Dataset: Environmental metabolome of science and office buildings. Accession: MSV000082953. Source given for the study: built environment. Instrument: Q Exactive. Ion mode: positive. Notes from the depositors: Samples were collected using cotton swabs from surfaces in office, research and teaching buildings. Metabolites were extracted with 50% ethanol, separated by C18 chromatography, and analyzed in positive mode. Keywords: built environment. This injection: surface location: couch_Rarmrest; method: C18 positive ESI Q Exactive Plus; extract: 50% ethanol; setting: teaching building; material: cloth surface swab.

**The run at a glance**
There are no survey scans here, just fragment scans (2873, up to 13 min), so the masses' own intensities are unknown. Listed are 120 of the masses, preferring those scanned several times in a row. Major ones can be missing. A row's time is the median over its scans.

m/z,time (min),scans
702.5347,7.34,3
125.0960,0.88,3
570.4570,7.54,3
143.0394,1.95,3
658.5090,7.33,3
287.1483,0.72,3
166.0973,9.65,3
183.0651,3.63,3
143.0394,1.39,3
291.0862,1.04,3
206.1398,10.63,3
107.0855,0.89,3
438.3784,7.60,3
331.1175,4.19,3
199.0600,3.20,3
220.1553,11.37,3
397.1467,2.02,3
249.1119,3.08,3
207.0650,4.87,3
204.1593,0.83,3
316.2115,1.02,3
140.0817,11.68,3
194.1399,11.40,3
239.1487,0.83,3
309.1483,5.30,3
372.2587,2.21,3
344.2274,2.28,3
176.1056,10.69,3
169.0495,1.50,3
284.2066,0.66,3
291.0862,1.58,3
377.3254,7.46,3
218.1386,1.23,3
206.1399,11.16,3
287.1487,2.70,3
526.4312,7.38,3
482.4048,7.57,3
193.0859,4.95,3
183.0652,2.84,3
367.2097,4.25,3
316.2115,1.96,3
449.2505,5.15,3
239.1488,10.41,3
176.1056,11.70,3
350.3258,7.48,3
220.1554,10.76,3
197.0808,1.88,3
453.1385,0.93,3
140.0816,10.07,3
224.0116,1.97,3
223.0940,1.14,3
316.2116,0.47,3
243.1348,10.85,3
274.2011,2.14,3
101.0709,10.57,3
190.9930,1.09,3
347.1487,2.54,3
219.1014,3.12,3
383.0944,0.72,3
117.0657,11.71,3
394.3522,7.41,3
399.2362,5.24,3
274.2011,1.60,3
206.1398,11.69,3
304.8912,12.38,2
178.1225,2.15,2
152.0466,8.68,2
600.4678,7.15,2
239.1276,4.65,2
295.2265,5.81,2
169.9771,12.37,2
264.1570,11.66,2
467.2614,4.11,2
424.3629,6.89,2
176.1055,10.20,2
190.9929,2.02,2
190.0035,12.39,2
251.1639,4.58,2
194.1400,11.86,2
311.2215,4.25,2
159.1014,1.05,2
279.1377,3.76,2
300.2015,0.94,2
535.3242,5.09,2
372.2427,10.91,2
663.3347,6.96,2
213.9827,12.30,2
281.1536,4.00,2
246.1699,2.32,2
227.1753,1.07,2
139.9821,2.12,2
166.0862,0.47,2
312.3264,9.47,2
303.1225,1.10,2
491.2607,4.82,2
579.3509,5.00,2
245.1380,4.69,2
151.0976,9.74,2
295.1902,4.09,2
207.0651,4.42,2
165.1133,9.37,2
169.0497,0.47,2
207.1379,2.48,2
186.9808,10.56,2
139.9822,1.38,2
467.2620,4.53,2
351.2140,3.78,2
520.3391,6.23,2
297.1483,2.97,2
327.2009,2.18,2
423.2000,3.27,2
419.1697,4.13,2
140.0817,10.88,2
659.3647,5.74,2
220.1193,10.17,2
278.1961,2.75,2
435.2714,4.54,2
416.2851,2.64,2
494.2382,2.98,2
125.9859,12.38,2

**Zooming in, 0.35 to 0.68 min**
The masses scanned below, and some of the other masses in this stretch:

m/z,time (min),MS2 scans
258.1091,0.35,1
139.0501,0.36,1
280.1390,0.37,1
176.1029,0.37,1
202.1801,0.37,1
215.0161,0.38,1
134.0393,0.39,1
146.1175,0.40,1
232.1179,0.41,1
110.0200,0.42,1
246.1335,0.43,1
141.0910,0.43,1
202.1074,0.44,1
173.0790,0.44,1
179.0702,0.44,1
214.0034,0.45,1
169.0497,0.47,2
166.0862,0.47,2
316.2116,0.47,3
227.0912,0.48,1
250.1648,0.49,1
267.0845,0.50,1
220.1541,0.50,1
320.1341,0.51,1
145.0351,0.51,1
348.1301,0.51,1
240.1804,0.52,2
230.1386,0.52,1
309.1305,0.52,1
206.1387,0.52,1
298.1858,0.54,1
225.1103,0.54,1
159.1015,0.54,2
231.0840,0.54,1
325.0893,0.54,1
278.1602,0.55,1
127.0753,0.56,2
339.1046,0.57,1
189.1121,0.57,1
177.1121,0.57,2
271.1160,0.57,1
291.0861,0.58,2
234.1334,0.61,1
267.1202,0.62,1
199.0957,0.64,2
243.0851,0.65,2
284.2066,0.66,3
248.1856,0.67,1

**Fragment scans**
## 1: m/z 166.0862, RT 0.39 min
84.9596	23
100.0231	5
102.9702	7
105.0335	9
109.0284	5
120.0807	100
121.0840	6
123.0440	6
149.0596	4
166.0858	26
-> Ion formula C9H12NO2+; adduct and structure open. Estimated probability 1.00. Likely class: Carboxylic acids and derivatives.
Peak assignments: 166.0858 C9H12NO2+ precursor; 149.0596 C9H9O2+ (NH3 lost); 123.0440 C7H7O2+ (C2H5N lost); 120.0807 C8H10N+ (CH2O2 lost); 109.0284 C6H5O2+ (C3H7N lost); 105.0335 C7H5O+ (C2H7NO lost)

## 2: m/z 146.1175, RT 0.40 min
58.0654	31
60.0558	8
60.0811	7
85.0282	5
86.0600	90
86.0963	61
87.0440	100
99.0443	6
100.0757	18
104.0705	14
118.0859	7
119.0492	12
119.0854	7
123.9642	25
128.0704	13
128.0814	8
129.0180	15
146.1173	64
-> Ion formula C7H16NO2+; adduct and structure open. Estimated probability 1.00.
Peak assignments: 146.1173 C7H16NO2+ precursor; 118.0859 C5H12NO2+ (C2H4 lost); 104.0705 C4H10NO2+ (C3H6 lost); 100.0757 C5H10NO+ (C2H6O lost); 87.0440 C4H7O2+ (C3H9N lost); 86.0963 C5H12N+ (C2H4O2 lost); 86.0600 C4H8NO+ (C3H8O lost); 60.0811 C3H10N+ (C4H6O2 lost); 58.0654 C3H8N+ (C4H8O2 lost)

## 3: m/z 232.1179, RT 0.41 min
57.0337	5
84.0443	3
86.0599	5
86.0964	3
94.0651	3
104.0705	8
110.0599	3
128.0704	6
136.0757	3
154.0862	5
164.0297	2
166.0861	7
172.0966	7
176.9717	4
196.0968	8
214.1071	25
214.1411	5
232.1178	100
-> Ion C10H18NO5+, likely [M+H]+ of C10H17NO5; structure open. Estimated probability 0.72.
Peak assignments: 232.1178 C10H18NO5+ precursor; 214.1071 C10H16NO4+ (H2O lost); 196.0968 C10H14NO3+ (2 H2O lost); 172.0966 C8H14NO3+ (C2H4O2 lost); 166.0861 C9H12NO2+; 154.0862 C8H12NO2+ (C2H6O3 lost); 136.0757 C8H10NO+; 128.0704 C6H10NO2+; 110.0599 C6H8NO+; 104.0705 C4H10NO2+; 94.0651 C6H8N+; 86.0964 C5H12N+; 86.0599 C4H8NO+; 84.0443 C4H6NO+; 57.0337 C3H5O+

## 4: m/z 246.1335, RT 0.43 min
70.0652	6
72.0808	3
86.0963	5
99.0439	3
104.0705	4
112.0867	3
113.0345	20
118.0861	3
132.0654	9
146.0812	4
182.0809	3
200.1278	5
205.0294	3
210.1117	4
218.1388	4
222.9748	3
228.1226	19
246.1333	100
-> Ion formula probably C11H20NO5+. Estimated probability 0.83.
Peak assignments: 246.1333 C11H20NO5+ precursor; 228.1226 C11H18NO4+ (H2O lost); 218.1388 C10H20NO4+ (CO lost); 210.1117 C11H16NO3+ (2 H2O lost); 200.1278 C10H18NO3+ (CH2O2 lost); 182.0809 C9H12NO3+; 146.0812 C6H12NO3+; 132.0654 C5H10NO3+; 118.0861 C5H12NO2+; 104.0705 C4H10NO2+; 99.0439 C5H7O2+; 86.0963 C5H12N+; 72.0808 C4H10N+; 70.0652 C4H8N+

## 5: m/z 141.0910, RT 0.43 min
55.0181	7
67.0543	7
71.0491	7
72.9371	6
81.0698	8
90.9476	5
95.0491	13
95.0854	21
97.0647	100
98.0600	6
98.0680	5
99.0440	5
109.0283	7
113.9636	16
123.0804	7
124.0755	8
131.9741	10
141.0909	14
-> Ion formula C8H13O2+; adduct and structure open. May be an in-source fragment. Estimated probability 0.99.
Peak assignments: 141.0909 C8H13O2+ precursor; 123.0804 C8H11O+ (H2O lost); 99.0440 C5H7O2+ (C3H6 lost); 97.0647 C6H9O+ (C2H4O lost); 95.0854 C7H11+ (CH2O2 lost); 95.0491 C6H7O+ (C2H6O lost); 81.0698 C6H9+ (C2H4O2 lost); 71.0491 C4H7O+ (C4H6O lost); 67.0543 C5H7+ (C3H6O2 lost); 55.0181 C3H3O+ (C5H10O lost)

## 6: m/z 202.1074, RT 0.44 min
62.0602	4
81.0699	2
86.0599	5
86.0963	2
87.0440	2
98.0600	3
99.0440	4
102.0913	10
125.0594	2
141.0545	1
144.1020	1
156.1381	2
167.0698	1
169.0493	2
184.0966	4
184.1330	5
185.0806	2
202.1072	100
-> Ion formula C9H16NO4+; adduct and structure open. Estimated probability 0.99.
Peak assignments: 202.1072 C9H16NO4+ precursor; 185.0806 C9H13O4+ (NH3 lost); 184.0966 C9H14NO3+ (H2O lost); 167.0698 C9H11O3+ (H2O + NH3 lost); 141.0545 C7H9O3+ (C2H7NO lost); 125.0594 C7H9O2+ (C2H7NO2 lost); 99.0440 C5H7O2+; 87.0440 C4H7O2+; 81.0699 C6H9+

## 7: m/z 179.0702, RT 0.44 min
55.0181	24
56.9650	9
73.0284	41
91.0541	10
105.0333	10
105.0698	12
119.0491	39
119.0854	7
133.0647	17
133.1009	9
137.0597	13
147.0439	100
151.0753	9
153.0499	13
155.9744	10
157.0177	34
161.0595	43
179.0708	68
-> Ion C10H11O3+, likely [M+H]+ of C10H10O3; structure open. Estimated probability 0.80.
Possible structures for C10H10O3 [M+H]+ (probability): Methyl 4-hydroxycinnamate, COC(=O)C=Cc1ccc(O)cc1, p=0.15; Coniferyl aldehyde, COc1cc(C=CC=O)ccc1O, p=0.14; 3-(3-hydroxy-4-methoxyphenyl)prop-2-enal, COc1ccc(C=CC=O)cc1O, p=0.03; something else, p=0.68
Peak assignments: 179.0708 C10H11O3+ precursor; 161.0595 C10H9O2+ (H2O lost); 151.0753 C9H11O2+ (CO lost); 147.0439 C9H7O2+ (CH4O lost); 137.0597 C8H9O2+ (C2H2O lost); 133.0647 C9H9O+ (CH2O2 lost); 119.0491 C8H7O+ (C2H4O2 lost); 105.0698 C8H9+ (C2H2O3 lost); 105.0333 C7H5O+ (C3H6O2 lost); 91.0541 C7H7+ (C3H4O3 lost); 73.0284 C3H5O2+; 55.0181 C3H3O+

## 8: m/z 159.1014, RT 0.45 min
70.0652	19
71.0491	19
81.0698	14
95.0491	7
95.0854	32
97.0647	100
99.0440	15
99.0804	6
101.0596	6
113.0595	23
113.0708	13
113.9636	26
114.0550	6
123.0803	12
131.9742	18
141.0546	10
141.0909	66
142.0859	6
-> Level 4: C8H14O3 | [M+H]+.
Peak assignments: 141.0909 C8H13O2+ (H2O lost); 123.0803 C8H11O+ (2 H2O lost); 113.0595 C6H9O2+ (C2H6O lost); 101.0596 C5H9O2+ (C3H6O lost); 99.0804 C6H11O+ (C2H4O2 lost); 99.0440 C5H7O2+ (C3H8O lost); 97.0647 C6H9O+ (C2H6O2 lost); 95.0854 C7H11+ (CH2O2 + H2O lost); 95.0491 C6H7O+; 81.0698 C6H9+ (C2H6O3 lost); 71.0491 C4H7O+ (C4H8O2 lost)

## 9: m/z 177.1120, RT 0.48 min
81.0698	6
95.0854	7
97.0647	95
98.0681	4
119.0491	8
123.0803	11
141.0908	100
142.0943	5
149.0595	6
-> Ion C8H17O4+, likely [M+H]+ of C8H16O4; structure open. Estimated probability 0.95.
Possible structures for C8H16O4 [M+H]+ (probability): CC(O)C1(O)CCC(O)OC1C (in silico), p=0.18; 2,3-Dihydropyrenophorolic acid, CC(O)CCC(O)CCC(=O)O, p=0.04; something else, p=0.78
Peak assignments: 141.0908 C8H13O2+ (2 H2O lost); 123.0803 C8H11O+ (3 H2O lost); 97.0647 C6H9O+; 95.0854 C7H11+; 81.0698 C6H9+

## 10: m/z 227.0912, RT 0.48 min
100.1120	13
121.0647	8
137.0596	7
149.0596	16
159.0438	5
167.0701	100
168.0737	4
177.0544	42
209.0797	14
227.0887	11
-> Ion C11H15O5+, likely [M+H]+ of C11H14O5; structure open. Estimated probability 0.99.
Peak assignments: 227.0887 C11H15O5+ precursor; 209.0797 C11H13O4+ (H2O lost); 177.0544 C10H9O3+; 167.0701 C9H11O3+ (C2H4O2 lost); 159.0438 C10H7O2+; 149.0596 C9H9O2+ (C2H6O3 lost); 137.0596 C8H9O2+ (C3H6O3 lost); 121.0647 C8H9O+

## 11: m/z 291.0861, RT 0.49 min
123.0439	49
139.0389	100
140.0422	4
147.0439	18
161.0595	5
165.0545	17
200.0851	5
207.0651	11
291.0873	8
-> C15H14O6, seen as [M+H]+. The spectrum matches epicatechin, Oc1cc(O)c2c(c1)OC(c1ccc(O)c(O)c1)C(O)C2 (MSI level 2). Alternative with the same formula: 3`,4,4`,5,7-Pentahydroxyflavan (Oc1cc(O)c2c(c1)OC(c1ccc(O)c(O)c1)CC2O).
Peak assignments: 291.0873 C15H15O6+ precursor; 207.0651 C11H11O4+ (C4H4O2 lost); 165.0545 C9H9O3+; 161.0595 C10H9O2+; 147.0439 C9H7O2+; 139.0389 C7H7O3+; 123.0439 C7H7O2+

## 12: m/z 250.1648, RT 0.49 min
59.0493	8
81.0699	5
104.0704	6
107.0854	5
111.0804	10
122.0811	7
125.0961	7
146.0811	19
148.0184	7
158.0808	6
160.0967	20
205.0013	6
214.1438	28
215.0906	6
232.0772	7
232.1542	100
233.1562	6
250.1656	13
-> Ion C11H24NO5+, likely [M+H]+ of C11H23NO5; structure open. Estimated probability 0.83.
Peak assignments: 250.1656 C11H24NO5+ precursor; 232.1542 C11H22NO4+ (H2O lost); 214.1438 C11H20NO3+ (2 H2O lost); 160.0967 C7H14NO3+ (C4H10O2 lost); 146.0811 C6H12NO3+; 125.0961 C8H13O+; 122.0811 C4H12NO3+; 111.0804 C7H11O+; 107.0854 C8H11+; 104.0704 C4H10NO2+; 81.0699 C6H9+; 59.0493 C3H7O+

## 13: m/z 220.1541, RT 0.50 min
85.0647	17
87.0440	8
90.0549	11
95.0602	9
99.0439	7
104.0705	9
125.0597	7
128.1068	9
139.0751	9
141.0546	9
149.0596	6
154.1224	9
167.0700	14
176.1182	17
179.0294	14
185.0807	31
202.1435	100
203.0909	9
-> Ion C10H22NO4+, likely [M+H]+ of C10H21NO4; structure open. Estimated probability 0.93.
Possible structures for C10H21NO4 [M+H]+ (probability): Miglustat, CCCCN1CC(O)C(O)C(O)C1CO, p=0.11; something else, p=0.89
Peak assignments: 202.1435 C10H20NO3+ (H2O lost); 154.1224 C9H16NO+; 139.0751 C8H11O2+; 128.1068 C7H14NO+ (C3H8O3 lost); 125.0597 C7H9O2+; 104.0705 C4H10NO2+; 99.0439 C5H7O2+; 90.0549 C3H8NO2+; 87.0440 C4H7O2+; 85.0647 C5H9O+

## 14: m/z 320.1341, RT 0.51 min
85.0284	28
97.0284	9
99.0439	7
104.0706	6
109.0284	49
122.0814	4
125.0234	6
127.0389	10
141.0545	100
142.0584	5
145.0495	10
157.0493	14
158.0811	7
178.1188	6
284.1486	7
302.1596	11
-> Ion formula C13H22NO8+; adduct and structure open. Estimated probability 1.00.
Peak assignments: 158.0811 C7H12NO3+; 157.0493 C7H9O4+; 145.0495 C6H9O4+; 141.0545 C7H9O3+; 127.0389 C6H7O3+; 125.0234 C6H5O3+; 109.0284 C6H5O2+; 99.0439 C5H7O2+; 97.0284 C5H5O2+; 85.0284 C4H5O2+

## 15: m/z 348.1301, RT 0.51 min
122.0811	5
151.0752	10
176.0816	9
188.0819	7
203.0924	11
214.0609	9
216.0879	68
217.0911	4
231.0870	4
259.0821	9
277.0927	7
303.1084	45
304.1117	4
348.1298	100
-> Kinetin Riboside, OCC1OC(n2cnc3c(NCc4ccco4)ncnc32)C(O)C1O or a close isomer (C15H17N5O5, [M+H]+). Estimated probability 0.90.
Possible structures for C15H17N5O5 [M+H]+ (probability): Kinetin Riboside, OCC1OC(n2cnc3c(NCc4ccco4)ncnc32)C(O)C1O, p=0.48; CC#Cc1nc(N)c2c(C(N)=O)cn(C3OC(CO)C(O)C3O)c2n1, p=0.06; something else, p=0.46
Peak assignments: 348.1298 C15H18N5O5+ precursor; 303.1084 C14H15N4O4+ (CH3NO lost); 277.0927 C12H13N4O4+ (C3H5NO lost); 259.0821 C12H11N4O3+ (C3H7NO2 lost); 231.0870 C11H11N4O2+; 216.0879 C10H10N5O+; 214.0609 C11H8N3O2+; 203.0924 C10H11N4O+; 188.0819 C10H10N3O+; 176.0816 C9H10N3O+; 151.0752 C9H11O2+; 122.0811 C4H12NO3+

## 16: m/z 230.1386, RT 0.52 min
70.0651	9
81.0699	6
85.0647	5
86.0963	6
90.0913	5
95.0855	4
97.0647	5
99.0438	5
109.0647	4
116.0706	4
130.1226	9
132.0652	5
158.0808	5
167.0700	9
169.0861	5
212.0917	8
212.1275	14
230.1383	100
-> Ion formula C11H20NO4+; adduct and structure open. Estimated probability 0.99.
Peak assignments: 230.1383 C11H20NO4+ precursor; 212.1275 C11H18NO3+ (H2O lost); 169.0861 C9H13O3+ (C2H7NO lost); 167.0700 C9H11O3+; 158.0808 C7H12NO3+ (C4H8O lost); 132.0652 C5H10NO3+ (C6H10O lost); 130.1226 C7H16NO+; 116.0706 C5H10NO2+; 109.0647 C7H9O+; 99.0438 C5H7O2+; 97.0647 C6H9O+; 95.0855 C7H11+; 90.0913 C4H12NO+; 86.0963 C5H12N+; 85.0647 C5H9O+; 81.0699 C6H9+; 70.0651 C4H8N+

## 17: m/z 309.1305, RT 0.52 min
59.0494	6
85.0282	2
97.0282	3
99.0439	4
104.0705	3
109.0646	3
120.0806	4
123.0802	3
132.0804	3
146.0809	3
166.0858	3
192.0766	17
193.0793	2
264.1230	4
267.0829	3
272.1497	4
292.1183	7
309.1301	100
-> Precursor loses C3H6 to 267.0829. Fragments with one fitting formula: 146.0809 C6H12NO3+, 132.0804 C9H10N+, 123.0802 C8H11O+, 120.0806 C8H10N+, 109.0646 C7H9O+, 104.0705 C4H10NO2+, 99.0439 C5H7O2+, 97.0282 C5H5O2+, 85.0282 C4H5O2+, 59.0494 C3H7O+. Commonly read as 120.0806 (phenylalanine immonium), though other structures fit.

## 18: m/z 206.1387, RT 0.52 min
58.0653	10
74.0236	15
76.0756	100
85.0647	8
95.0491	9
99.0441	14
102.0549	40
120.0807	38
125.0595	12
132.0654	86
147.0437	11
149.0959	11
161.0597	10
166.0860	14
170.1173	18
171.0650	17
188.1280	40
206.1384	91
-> Likely Dexpanthenol, CC(C)(CO)C(O)C(=O)NCCCO (C9H19NO4, [M+H]+). Estimated probability 0.78.
Possible structures for C9H19NO4 [M+H]+ (probability): Dexpanthenol, CC(C)(CO)C(O)C(=O)NCCCO, p=0.78; something else, p=0.22
Peak assignments: 206.1384 C9H20NO4+ precursor; 188.1280 C9H18NO3+ (H2O lost); 170.1173 C9H16NO2+ (2 H2O lost); 132.0654 C5H10NO3+ (*C(O)C(=O)NCCCO); 125.0595 C7H9O2+; 120.0807 C8H10N+; 102.0549 C4H8NO2+ (*C(=O)NCCCO); 99.0441 C5H7O2+; 95.0491 C6H7O+; 85.0647 C5H9O+; 76.0756 C3H10NO+; 74.0236 C2H4NO2+; 58.0653 C3H8N+

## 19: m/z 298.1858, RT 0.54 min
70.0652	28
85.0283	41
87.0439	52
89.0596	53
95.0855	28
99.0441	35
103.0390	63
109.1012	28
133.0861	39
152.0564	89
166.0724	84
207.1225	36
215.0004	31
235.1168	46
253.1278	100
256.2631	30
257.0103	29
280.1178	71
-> Ion formula C12H28NO7+; adduct and structure open. This scan alone may not settle the call. Estimated probability 0.98.
Peak assignments: 253.1278 C10H21O7+ (C2H7N lost); 235.1168 C10H19O6+; 207.1225 C9H19O5+ (C3H9NO2 lost); 133.0861 C6H13O3+; 109.1012 C8H13+; 103.0390 C4H7O3+; 99.0441 C5H7O2+; 95.0855 C7H11+; 89.0596 C4H9O2+; 87.0439 C4H7O2+; 85.0283 C4H5O2+

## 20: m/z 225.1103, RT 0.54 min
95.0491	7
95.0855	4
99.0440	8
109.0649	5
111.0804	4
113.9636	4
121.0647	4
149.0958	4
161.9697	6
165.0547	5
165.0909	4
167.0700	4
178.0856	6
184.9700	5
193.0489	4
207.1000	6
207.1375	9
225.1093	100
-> Ion formula probably C10H18NaO4+. This scan alone may not settle the call. Estimated probability 0.58.
Peak assignments: 225.1093 C10H18NaO4+ precursor; 207.1000 C10H16NaO3+ (H2O lost); 165.0909 C10H13O2+; 149.0958 C10H13O+; 121.0647 C8H9O+; 111.0804 C7H11O+; 109.0649 C7H9O+; 99.0440 C5H7O2+; 95.0855 C7H11+; 95.0491 C6H7O+

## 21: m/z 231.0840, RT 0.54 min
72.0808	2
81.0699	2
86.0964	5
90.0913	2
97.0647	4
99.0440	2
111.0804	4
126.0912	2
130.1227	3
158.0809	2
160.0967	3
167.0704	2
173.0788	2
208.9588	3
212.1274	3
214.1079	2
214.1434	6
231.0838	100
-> Fragments with one fitting formula: 158.0809 C7H12NO3+, 126.0912 C7H12NO+, 81.0699 C6H9+, 72.0808 C4H10N+.

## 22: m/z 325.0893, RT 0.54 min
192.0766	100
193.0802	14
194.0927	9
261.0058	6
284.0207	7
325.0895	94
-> Ion formula C13H18NaO8+; adduct and structure open. This ion alone may not settle the call.

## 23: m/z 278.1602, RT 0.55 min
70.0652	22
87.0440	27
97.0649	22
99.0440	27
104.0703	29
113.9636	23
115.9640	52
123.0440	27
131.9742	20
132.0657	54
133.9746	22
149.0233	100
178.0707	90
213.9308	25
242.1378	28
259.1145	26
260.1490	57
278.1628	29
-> Precursor loses H2O to 260.1490. Fragments with one fitting formula: 132.0657 C5H10NO3+, 104.0703 C4H10NO2+, 99.0440 C5H7O2+, 97.0649 C6H9O+, 87.0440 C4H7O2+, 70.0652 C4H8N+. Commonly read as 70.0652 (proline immonium), though other structures fit.

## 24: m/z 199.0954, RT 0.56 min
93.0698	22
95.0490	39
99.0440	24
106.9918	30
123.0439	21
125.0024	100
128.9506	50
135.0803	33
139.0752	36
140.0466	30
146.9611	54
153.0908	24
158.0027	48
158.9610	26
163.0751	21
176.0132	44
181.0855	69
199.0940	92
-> Precursor loses H2O to 181.0855, CH2O2 to 153.0908, C2H4O2 to 139.0752, CH2O2 + H2O to 135.0803. Fragments with one fitting formula: 135.0803 C9H11O+, 123.0439 C7H7O2+, 99.0440 C5H7O2+, 95.0490 C6H7O+, 93.0698 C7H9+.

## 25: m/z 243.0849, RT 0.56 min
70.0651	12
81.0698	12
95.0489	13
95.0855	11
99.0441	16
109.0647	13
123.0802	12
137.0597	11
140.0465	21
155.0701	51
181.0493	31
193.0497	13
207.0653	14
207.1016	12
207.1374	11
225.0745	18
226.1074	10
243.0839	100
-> Tentative formulas, best first: C10H12N4NaO2+ 0.09. Precursor loses H2O to 225.0745. Fragments with one fitting formula: 155.0701 C8H11O3+, 137.0597 C8H9O2+, 123.0802 C8H11O+, 109.0647 C7H9O+, 99.0441 C5H7O2+, 95.0855 C7H11+, 95.0489 C6H7O+, 81.0698 C6H9+, 70.0651 C4H8N+. Commonly read as 70.0651 (proline immonium), though other structures fit.

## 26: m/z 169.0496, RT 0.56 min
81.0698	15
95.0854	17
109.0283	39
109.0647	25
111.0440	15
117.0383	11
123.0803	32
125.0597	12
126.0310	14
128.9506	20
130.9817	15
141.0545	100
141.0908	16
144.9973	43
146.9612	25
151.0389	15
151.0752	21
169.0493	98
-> Ion C8H9O4+, likely [M+H]+ of C8H8O4; structure open. Estimated probability 0.92.
Possible structures for C8H8O4 [M+H]+ (probability): 2,6-Dimethoxyquinone, COC1=CC(=O)C=C(OC)C1=O, p=0.09; 2,5-dihydroxy-4-methoxybenzaldehyde, COc1cc(O)c(C=O)cc1O, p=0.05; something else, p=0.86
Peak assignments: 169.0493 C8H9O4+ precursor; 151.0389 C8H7O3+ (H2O lost); 141.0545 C7H9O3+ (CO lost); 126.0310 C6H6O3+•; 125.0597 C7H9O2+ (CO2 lost); 111.0440 C6H7O2+ (C2H2O2 lost); 109.0283 C6H5O2+ (C2H4O2 lost); 81.0698 C6H9+ (C2O4 lost)

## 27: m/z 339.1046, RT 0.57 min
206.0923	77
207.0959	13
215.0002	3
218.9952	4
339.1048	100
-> Ion formula C14H20NaO8+; adduct and structure open.

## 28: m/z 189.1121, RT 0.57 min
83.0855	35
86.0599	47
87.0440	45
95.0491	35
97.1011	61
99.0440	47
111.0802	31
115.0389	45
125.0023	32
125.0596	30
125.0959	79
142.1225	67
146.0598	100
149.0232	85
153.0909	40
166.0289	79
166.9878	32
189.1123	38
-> Precursor loses 2 H2O to 153.0909, CH2O2 + H2O to 125.0959. Fragments with one fitting formula: 125.0959 C8H13O+, 115.0389 C5H7O3+, 111.0802 C7H11O+, 99.0440 C5H7O2+, 97.1011 C7H13+, 87.0440 C4H7O2+, 83.0855 C6H11+.

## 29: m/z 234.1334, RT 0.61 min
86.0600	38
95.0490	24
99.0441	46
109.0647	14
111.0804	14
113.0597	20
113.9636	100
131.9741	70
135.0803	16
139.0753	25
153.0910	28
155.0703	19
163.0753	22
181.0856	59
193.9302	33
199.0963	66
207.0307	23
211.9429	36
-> Ion formula C10H20NO5+; adduct and structure open. Estimated probability 0.99.
Peak assignments: 199.0963 C10H15O4+ (H2O + NH3 lost); 181.0856 C10H13O3+ (2 H2O + NH3 lost); 163.0753 C10H11O2+; 155.0703 C8H11O3+; 153.0910 C9H13O2+; 139.0753 C8H11O2+; 135.0803 C9H11O+; 113.0597 C6H9O2+; 111.0804 C7H11O+; 109.0647 C7H9O+; 99.0441 C5H7O2+; 95.0490 C6H7O+

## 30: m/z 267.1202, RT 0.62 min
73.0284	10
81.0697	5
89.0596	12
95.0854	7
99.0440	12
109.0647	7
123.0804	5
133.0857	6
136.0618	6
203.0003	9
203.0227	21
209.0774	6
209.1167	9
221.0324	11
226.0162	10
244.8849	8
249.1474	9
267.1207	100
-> Fragments with one fitting formula: 136.0618 C5H6N5+, 133.0857 C6H13O3+, 123.0804 C8H11O+, 109.0647 C7H9O+, 99.0440 C5H7O2+, 95.0854 C7H11+, 89.0596 C4H9O2+, 81.0697 C6H9+, 73.0284 C3H5O2+. Commonly read as 136.0618 (protonated adenine), 133.0857 (polyethylene glycol unit), 89.0596 (polyethylene glycol unit), though other structures fit.

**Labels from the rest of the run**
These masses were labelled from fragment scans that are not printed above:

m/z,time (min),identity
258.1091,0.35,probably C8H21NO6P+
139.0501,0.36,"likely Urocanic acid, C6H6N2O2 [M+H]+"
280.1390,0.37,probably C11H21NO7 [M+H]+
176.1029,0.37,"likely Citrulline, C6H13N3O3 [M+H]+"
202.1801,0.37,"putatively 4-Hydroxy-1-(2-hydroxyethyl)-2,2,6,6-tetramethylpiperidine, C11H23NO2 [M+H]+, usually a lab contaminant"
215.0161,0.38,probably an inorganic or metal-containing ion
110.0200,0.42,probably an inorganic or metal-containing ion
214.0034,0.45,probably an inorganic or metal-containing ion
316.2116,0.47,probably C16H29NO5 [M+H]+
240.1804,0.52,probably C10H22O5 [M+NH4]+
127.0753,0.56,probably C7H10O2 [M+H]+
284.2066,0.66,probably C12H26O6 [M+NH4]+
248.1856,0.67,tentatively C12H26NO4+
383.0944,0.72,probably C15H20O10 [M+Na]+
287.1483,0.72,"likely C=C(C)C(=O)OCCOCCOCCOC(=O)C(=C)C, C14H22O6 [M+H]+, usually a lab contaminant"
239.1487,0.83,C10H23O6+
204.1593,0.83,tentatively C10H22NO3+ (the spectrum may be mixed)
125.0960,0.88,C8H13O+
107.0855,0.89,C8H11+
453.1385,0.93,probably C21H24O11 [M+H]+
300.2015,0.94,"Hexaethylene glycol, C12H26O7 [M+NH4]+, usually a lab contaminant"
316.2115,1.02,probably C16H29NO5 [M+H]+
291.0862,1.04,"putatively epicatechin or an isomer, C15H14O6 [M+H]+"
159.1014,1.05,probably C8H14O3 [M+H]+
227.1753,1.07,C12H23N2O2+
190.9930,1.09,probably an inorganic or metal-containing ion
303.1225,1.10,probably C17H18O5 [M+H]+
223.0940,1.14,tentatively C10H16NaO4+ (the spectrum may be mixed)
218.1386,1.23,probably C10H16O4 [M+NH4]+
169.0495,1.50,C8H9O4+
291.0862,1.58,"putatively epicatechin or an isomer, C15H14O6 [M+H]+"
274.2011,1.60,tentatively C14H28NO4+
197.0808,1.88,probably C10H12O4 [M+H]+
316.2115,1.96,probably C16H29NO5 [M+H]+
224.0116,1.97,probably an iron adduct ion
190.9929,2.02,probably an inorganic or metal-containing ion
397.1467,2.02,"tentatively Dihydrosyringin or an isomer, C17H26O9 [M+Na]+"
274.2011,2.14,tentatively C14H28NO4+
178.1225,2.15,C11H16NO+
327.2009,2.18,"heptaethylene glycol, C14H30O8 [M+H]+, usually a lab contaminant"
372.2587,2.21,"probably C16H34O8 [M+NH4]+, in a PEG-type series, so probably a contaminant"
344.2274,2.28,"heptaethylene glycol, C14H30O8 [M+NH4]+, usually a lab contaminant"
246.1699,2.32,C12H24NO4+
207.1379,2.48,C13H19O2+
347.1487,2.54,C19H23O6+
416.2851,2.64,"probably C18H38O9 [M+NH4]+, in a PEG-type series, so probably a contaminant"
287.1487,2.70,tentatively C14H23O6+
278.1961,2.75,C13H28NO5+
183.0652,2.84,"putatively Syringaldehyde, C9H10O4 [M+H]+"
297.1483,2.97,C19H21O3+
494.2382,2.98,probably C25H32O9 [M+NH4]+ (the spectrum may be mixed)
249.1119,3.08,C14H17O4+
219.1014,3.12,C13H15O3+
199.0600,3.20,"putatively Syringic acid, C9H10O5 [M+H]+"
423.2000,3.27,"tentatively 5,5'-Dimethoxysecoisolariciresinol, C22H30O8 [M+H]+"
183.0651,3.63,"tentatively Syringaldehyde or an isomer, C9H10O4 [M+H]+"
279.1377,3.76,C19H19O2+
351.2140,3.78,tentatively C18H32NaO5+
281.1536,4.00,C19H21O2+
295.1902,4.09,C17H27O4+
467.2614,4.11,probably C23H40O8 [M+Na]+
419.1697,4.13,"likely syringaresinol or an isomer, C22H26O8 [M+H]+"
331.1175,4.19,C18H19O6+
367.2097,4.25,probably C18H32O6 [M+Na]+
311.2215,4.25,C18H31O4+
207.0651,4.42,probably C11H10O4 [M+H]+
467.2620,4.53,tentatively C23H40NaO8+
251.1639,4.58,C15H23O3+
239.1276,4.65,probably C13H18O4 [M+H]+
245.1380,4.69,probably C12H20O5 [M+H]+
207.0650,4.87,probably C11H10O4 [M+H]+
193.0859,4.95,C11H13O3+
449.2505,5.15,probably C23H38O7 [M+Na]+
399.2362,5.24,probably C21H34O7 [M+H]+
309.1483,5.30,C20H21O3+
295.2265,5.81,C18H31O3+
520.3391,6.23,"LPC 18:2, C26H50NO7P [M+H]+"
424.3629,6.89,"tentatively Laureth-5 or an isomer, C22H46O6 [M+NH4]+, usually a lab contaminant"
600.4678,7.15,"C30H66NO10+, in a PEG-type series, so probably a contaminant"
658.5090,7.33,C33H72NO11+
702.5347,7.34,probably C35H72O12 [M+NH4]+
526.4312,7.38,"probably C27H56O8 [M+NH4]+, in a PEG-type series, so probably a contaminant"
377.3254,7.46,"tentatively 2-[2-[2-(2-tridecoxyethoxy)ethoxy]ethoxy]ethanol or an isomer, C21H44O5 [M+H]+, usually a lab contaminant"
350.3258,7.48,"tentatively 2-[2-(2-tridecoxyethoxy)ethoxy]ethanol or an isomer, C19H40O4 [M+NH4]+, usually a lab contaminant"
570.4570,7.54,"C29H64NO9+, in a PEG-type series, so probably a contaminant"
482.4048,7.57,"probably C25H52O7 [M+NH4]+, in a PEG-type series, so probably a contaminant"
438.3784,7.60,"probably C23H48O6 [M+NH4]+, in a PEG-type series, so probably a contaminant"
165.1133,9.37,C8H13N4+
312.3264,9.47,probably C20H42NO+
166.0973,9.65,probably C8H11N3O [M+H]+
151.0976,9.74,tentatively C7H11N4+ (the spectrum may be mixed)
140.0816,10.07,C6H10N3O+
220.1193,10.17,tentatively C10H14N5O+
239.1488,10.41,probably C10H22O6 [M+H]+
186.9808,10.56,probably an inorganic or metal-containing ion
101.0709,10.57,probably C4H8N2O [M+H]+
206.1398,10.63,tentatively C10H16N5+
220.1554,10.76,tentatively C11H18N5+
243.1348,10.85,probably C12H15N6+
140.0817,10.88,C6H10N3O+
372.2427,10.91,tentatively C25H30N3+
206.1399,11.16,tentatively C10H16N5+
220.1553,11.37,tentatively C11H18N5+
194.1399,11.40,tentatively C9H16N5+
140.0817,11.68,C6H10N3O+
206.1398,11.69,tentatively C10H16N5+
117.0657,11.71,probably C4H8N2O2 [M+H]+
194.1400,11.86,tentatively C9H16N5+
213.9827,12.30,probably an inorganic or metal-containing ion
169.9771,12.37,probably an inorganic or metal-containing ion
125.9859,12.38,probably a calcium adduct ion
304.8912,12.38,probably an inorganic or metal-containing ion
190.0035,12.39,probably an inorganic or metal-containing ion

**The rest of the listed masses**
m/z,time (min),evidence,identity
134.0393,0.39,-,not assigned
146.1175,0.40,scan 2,C7H16NO2+
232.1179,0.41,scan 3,probably C10H17NO5 [M+H]+
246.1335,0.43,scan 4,tentatively C11H20NO5+
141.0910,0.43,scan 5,C8H13O2+
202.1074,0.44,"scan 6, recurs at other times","C9H16NO4+ (perhaps background, or a peak's tail)"
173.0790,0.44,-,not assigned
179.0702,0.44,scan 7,probably C10H10O3 [M+H]+
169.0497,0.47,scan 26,probably C8H8O4 [M+H]+
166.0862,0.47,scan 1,C9H12NO2+
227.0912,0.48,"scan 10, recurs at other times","probably C11H14O5 [M+H]+ (perhaps background, or a peak's tail)"
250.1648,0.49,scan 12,probably C11H23NO5 [M+H]+
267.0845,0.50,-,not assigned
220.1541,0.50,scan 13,probably C10H21NO4 [M+H]+
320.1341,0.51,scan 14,C13H22NO8+
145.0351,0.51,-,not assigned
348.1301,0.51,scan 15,"Kinetin Riboside or an isomer, C15H17N5O5 [M+H]+"
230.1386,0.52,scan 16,C11H20NO4+
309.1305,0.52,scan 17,not assigned
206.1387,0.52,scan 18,"likely Dexpanthenol, C9H19NO4 [M+H]+"
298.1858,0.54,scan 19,probably C12H28NO7+
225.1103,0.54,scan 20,tentatively C10H18NaO4+
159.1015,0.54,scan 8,probably C8H14O3 [M+H]+
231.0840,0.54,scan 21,not assigned
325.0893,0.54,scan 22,probably C13H18NaO8+
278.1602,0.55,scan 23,not assigned
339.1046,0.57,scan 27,probably C14H20NaO8+
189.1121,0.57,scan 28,not assigned
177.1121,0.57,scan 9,probably C8H16O4 [M+H]+
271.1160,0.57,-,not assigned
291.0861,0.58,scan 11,"putatively epicatechin or an isomer, C15H14O6 [M+H]+"
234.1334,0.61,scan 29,C10H20NO5+
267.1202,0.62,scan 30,not assigned
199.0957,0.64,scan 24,not assigned
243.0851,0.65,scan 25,not assigned
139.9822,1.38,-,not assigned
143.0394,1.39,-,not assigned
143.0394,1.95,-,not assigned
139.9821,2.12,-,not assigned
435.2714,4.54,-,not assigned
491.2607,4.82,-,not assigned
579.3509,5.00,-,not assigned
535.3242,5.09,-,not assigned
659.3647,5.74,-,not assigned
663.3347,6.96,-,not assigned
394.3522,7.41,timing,"probably [M+NH4]+ of the molecule that gives 377.3254 (C21H44O5), usually a lab contaminant"
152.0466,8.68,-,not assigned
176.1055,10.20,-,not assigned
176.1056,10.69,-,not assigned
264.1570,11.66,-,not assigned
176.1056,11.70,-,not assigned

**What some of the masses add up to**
- At 7.46 min, 2 masses probably come from one molecule, tentatively 2-[2-[2-(2-tridecoxyethoxy)ethoxy]ethoxy]ethanol or an isomer (C21H44O5), usually a lab contaminant: 377.3254 [M+H]+ and 394.3522 [M+NH4]+.